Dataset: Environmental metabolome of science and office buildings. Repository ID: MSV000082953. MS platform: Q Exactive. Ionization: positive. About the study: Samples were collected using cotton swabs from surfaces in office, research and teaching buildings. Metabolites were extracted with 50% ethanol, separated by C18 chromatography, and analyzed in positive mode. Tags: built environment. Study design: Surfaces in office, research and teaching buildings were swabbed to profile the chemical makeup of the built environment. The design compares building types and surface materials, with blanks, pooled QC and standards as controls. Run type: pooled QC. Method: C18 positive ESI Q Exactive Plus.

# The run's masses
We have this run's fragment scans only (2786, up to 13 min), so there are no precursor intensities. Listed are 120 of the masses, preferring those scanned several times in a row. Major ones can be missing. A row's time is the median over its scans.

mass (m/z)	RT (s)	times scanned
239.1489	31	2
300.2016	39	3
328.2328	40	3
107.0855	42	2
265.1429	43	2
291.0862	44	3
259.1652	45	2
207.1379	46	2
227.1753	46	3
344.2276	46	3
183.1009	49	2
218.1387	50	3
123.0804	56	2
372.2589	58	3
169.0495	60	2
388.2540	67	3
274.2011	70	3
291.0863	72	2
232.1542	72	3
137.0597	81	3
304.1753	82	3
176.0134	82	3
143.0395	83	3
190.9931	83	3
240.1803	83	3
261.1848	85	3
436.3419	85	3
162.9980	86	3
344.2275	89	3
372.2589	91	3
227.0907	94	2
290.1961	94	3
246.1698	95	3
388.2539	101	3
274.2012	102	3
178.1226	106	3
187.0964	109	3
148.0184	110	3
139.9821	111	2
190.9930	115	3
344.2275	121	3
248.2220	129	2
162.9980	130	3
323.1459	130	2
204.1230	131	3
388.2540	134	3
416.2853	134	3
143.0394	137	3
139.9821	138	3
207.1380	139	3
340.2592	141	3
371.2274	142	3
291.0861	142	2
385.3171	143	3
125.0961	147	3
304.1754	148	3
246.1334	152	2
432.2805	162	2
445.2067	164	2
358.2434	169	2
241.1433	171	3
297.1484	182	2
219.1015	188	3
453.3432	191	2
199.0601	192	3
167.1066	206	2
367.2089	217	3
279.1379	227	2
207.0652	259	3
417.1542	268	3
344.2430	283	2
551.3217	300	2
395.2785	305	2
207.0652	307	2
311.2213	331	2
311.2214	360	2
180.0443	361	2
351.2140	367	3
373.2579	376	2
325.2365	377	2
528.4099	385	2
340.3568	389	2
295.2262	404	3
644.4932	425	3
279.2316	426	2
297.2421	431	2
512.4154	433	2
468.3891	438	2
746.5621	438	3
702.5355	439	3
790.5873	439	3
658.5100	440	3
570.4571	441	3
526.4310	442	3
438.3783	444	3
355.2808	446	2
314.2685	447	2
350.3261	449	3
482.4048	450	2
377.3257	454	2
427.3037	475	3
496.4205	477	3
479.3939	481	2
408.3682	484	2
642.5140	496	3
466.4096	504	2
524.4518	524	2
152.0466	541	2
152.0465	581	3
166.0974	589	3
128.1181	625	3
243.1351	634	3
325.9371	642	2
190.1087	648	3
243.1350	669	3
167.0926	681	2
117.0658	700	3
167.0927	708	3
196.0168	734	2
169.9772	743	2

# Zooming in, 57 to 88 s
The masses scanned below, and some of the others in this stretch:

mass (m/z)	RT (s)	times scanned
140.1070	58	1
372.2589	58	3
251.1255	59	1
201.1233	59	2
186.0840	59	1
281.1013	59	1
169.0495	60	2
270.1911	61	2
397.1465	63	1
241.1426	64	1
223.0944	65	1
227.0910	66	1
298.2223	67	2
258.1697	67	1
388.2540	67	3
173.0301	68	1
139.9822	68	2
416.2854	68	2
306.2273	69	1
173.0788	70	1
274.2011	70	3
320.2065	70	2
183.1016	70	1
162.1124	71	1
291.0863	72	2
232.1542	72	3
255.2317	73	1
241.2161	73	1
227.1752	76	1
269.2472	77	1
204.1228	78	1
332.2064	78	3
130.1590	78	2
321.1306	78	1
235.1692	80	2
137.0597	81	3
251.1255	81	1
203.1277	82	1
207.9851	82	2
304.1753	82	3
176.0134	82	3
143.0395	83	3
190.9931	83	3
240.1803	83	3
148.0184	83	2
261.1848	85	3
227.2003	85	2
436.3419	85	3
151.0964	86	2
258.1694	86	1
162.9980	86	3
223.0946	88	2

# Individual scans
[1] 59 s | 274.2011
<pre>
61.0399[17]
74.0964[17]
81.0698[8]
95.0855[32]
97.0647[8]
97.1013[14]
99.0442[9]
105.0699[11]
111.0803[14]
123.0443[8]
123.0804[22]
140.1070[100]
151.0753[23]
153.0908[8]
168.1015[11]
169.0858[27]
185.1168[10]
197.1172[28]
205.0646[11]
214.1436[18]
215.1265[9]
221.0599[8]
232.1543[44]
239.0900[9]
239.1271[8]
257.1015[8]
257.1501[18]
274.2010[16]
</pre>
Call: Losses from the precursor: C3H6 to 232.1543. Ion formula probably C14H28NO4+. A better scan would help confirm this.

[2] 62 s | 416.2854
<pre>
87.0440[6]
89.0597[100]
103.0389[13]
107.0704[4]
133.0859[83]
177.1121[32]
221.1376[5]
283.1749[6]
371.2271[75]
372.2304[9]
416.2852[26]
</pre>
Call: Losses from the precursor: C2H7N to 371.2271. C18H42NO9+; most likely C18H38O9 as [M+NH4]+. No structure assigned. Class: Organooxygen compounds.
Structure candidates for C18H38O9 [M+NH4]+, most likely first: 3,6,9,12,15,18,21,24-octaoxahexacosan-1-ol, CCOCCOCCOCCOCCOCCOCCOCCOCCO 0.41; something else 0.59

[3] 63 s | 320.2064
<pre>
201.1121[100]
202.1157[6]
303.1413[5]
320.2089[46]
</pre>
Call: C15H30NO6+; most likely C15H26O6 as [M+NH4]+. No structure assigned. A better scan would help confirm this.

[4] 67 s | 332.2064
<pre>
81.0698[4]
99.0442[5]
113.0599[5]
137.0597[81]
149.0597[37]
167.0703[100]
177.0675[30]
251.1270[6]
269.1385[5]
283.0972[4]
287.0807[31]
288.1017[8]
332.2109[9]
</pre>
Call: C16H30NO6+; most likely C16H26O6 as [M+NH4]+. No structure assigned. A better scan would help confirm this.

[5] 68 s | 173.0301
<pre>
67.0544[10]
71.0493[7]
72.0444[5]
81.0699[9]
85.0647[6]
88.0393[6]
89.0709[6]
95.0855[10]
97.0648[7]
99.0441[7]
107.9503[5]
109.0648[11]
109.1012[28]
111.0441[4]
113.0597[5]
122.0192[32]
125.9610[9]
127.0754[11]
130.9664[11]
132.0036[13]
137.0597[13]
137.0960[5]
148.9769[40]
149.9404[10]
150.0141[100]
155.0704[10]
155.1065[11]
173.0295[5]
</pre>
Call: Fragments with one fitting formula: 99.0441 C5H7O2+. No confident formula. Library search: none.

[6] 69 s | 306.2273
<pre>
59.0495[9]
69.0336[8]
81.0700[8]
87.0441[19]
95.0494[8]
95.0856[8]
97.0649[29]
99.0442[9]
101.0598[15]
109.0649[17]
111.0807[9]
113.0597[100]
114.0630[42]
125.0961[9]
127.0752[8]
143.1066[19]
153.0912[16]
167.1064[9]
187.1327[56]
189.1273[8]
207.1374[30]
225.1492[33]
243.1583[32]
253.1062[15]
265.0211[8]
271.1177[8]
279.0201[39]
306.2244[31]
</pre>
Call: Fragments with one fitting formula: 143.1066 C8H15O2+, 101.0598 C5H9O2+, 99.0442 C5H7O2+, 97.0649 C6H9O+, 87.0441 C4H7O2+. No confident formula. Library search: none.

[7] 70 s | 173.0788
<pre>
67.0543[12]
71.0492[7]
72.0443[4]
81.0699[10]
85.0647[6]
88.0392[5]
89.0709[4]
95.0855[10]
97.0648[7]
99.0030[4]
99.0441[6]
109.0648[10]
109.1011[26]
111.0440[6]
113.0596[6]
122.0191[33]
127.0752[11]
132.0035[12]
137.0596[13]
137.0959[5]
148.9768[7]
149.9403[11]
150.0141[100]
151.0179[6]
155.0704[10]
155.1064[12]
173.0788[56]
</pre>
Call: Ion formula probably C6H14NaO4+. Some main peaks are unassigned, so the spectrum may be mixed.

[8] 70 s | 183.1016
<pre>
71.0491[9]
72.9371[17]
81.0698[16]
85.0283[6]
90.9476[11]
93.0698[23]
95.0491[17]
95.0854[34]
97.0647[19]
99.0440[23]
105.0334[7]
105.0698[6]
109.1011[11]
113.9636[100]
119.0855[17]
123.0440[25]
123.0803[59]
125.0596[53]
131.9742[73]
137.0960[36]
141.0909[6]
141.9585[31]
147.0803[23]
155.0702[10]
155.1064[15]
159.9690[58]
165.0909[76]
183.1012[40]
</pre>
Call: Losses from the precursor: H2O to 165.0909, 2 H2O to 147.0803, CH2O2 to 137.0960, C2H4O2 to 123.0803. C10H15O3+; most likely C10H14O3 as [M+H]+. No structure assigned.

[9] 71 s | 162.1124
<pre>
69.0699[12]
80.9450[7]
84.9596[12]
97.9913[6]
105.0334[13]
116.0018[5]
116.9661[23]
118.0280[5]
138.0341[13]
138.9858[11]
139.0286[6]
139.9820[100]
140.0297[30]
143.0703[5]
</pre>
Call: Ion formula probably C7H16NO3+. This spectrum alone may not be enough to confirm it. Some main peaks are unassigned, so the spectrum may be mixed.

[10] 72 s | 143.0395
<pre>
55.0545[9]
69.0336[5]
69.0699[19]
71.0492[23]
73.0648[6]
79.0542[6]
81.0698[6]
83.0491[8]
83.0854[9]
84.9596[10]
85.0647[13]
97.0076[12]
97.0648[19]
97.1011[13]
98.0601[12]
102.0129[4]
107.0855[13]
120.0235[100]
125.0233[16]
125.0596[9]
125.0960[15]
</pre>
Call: Fragments with one fitting formula: 98.0601 C5H8NO+, 97.0648 C6H9O+, 83.0491 C5H7O+, 71.0492 C4H7O+, 69.0699 C5H9+. No confident formula. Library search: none.

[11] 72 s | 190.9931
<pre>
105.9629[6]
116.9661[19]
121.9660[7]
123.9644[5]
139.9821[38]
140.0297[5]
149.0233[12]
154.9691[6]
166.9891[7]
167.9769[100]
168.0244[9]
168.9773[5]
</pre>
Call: Reads as inorganic or metal-containing ion.

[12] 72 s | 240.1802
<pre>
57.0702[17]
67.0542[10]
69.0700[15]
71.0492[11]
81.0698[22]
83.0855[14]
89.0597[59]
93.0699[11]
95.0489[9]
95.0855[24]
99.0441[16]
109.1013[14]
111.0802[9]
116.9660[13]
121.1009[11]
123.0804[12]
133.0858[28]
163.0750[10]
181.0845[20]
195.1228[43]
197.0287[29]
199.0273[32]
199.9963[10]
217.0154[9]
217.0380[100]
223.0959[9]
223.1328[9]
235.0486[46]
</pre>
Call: Losses from the precursor: C2H7N to 195.1228. C10H26NO5+; most likely C10H22O5 as [M+NH4]+. No structure assigned. Some main peaks are unassigned, so the spectrum may be mixed.

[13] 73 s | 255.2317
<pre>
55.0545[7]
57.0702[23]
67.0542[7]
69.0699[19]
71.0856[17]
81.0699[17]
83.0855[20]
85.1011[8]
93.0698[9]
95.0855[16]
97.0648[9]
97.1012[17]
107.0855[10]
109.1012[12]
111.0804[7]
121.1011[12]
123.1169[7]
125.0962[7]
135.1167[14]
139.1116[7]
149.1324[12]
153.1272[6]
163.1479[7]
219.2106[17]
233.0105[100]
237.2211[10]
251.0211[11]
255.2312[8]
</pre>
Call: Losses from the precursor: 2 H2O to 219.2106. Ion formula C16H31O2+; adduct and structure open.

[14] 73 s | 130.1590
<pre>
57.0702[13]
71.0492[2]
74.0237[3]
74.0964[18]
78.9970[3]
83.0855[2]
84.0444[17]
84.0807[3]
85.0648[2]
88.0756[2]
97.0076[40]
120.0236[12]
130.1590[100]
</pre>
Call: Losses from the precursor: C4H8 to 74.0964. Ion formula probably C8H20N+.

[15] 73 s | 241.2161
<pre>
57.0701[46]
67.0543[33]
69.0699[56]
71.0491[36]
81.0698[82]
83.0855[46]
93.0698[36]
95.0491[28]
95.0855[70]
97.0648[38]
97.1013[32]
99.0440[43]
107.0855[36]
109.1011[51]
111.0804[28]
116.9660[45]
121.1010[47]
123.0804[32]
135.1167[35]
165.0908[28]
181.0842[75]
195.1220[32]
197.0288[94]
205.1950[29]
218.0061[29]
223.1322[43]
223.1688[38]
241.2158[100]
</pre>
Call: Losses from the precursor: 2 H2O to 205.1950. Ion formula C15H29O2+; adduct and structure open.

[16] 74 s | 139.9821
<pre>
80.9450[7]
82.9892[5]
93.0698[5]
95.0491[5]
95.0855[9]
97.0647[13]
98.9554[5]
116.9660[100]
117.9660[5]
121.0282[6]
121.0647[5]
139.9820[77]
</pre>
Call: No confident formula. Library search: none.

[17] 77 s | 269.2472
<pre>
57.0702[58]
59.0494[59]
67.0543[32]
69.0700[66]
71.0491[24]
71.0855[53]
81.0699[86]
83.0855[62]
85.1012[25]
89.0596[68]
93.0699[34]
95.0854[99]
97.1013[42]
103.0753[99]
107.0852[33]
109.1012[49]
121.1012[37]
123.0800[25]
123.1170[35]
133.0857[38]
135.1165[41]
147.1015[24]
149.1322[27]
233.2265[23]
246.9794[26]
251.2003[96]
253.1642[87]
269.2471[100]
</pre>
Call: Ion formula C17H33O2+; adduct and structure open.

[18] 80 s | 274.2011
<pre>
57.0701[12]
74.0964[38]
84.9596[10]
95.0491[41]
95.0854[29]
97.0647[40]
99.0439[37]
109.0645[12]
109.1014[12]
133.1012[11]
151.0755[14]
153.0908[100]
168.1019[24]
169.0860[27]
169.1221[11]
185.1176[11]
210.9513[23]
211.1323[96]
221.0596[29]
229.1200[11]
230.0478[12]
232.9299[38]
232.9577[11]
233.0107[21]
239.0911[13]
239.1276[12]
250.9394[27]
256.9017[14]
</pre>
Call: Ion formula probably C14H28NO4+.

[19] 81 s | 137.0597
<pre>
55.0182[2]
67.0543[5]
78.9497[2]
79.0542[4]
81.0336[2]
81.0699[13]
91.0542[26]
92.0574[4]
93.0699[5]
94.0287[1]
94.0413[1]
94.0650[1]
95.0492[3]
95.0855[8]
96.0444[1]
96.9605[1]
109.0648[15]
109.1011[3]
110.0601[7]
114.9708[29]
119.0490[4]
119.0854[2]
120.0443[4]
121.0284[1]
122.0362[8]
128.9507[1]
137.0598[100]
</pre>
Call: Losses from the precursor: H2O to 119.0490, CO to 109.0648, CO2 to 93.0699, CH2O2 to 91.0542. Ion formula C8H9O2+; adduct and structure open.

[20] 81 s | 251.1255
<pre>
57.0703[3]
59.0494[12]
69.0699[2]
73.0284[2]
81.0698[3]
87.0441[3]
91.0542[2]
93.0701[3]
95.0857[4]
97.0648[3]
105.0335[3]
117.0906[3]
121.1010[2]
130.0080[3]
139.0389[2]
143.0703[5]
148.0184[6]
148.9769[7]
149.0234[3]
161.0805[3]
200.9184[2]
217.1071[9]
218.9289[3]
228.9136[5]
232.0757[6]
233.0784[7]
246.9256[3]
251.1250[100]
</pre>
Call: Ion formula probably C12H20NaO4+.

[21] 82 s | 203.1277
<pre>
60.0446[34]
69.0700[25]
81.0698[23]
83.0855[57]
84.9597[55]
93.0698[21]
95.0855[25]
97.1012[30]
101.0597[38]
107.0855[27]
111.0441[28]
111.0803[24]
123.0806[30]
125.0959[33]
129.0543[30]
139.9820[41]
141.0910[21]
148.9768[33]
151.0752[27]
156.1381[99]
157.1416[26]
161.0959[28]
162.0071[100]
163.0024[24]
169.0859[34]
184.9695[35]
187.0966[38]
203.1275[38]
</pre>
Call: C10H19O4+; most likely C10H18O4 as [M+H]+. No structure assigned.
Structure candidates for C10H18O4 [M+H]+, most likely first: Sebacic acid, O=C(O)CCCCCCCCC(=O)O 0.08; COC(=O)CCCCCCCC(=O)O 0.04; something else 0.88

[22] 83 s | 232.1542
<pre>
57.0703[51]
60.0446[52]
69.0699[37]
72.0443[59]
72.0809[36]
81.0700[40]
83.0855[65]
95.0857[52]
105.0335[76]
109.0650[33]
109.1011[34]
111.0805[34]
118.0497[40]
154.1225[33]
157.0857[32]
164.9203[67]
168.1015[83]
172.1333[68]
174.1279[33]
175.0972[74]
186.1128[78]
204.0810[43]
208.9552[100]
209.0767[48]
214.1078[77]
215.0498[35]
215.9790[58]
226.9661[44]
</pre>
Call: Losses from the precursor: C2H6O to 186.1128, C2H4O2 to 172.1333. Ion formula probably C11H22NO4+.

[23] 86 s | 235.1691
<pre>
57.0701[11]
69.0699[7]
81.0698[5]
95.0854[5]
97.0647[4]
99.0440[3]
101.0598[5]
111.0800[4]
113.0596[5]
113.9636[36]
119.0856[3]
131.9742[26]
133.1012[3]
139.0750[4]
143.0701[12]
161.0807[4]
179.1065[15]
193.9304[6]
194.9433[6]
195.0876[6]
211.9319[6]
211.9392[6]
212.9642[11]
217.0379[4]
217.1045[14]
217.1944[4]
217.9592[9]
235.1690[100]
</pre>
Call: Losses from the precursor: C4H8 to 179.1065. C15H23O2+; most likely C15H22O2 as [M+H]+. No structure assigned.

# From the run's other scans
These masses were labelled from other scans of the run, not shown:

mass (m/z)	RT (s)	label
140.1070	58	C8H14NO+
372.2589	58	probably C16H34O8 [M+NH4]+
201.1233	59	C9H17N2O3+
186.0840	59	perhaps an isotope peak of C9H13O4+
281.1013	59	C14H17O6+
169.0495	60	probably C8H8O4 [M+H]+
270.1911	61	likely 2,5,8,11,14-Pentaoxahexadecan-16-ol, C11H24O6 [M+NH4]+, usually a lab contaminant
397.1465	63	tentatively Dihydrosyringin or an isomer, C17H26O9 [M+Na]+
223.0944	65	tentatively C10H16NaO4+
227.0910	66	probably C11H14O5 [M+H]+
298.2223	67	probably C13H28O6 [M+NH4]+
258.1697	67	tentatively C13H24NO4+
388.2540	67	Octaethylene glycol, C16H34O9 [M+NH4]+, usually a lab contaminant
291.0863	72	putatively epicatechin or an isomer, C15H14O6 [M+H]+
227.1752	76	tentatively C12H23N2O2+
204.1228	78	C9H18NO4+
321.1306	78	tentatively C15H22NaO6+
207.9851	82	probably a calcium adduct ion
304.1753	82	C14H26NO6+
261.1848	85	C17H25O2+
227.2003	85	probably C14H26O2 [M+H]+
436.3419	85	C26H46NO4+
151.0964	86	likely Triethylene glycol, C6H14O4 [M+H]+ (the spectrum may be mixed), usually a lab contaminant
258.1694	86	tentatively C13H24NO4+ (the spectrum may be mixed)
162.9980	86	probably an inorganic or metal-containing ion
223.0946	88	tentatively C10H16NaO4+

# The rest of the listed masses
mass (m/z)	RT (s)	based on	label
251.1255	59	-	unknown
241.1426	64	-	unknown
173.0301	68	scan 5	unknown
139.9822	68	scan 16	unknown
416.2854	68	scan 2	probably C18H38O9 [M+NH4]+
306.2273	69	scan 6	unknown
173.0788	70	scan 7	tentatively C6H14NaO4+ (the spectrum may be mixed)
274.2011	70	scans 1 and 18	tentatively C14H28NO4+
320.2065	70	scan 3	probably C15H26O6 [M+NH4]+
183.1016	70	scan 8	probably C10H14O3 [M+H]+
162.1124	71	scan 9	tentatively C7H16NO3+ (the spectrum may be mixed)
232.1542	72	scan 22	tentatively C11H22NO4+
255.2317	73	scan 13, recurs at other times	C16H31O2+ (perhaps background, or a peak's tail)
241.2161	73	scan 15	C15H29O2+
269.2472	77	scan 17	C17H33O2+
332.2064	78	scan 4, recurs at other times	probably C16H26O6 [M+NH4]+ (perhaps background, or a peak's tail)
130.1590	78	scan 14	tentatively C8H20N+
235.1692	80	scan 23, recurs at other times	probably C15H22O2 [M+H]+ (perhaps background, or a peak's tail)
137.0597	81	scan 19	C8H9O2+
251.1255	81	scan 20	tentatively C12H20NaO4+
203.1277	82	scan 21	probably C10H18O4 [M+H]+
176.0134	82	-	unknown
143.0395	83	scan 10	unknown
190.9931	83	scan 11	probably an inorganic or metal-containing ion
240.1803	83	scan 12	probably C10H22O5 [M+NH4]+ (the spectrum may be mixed)
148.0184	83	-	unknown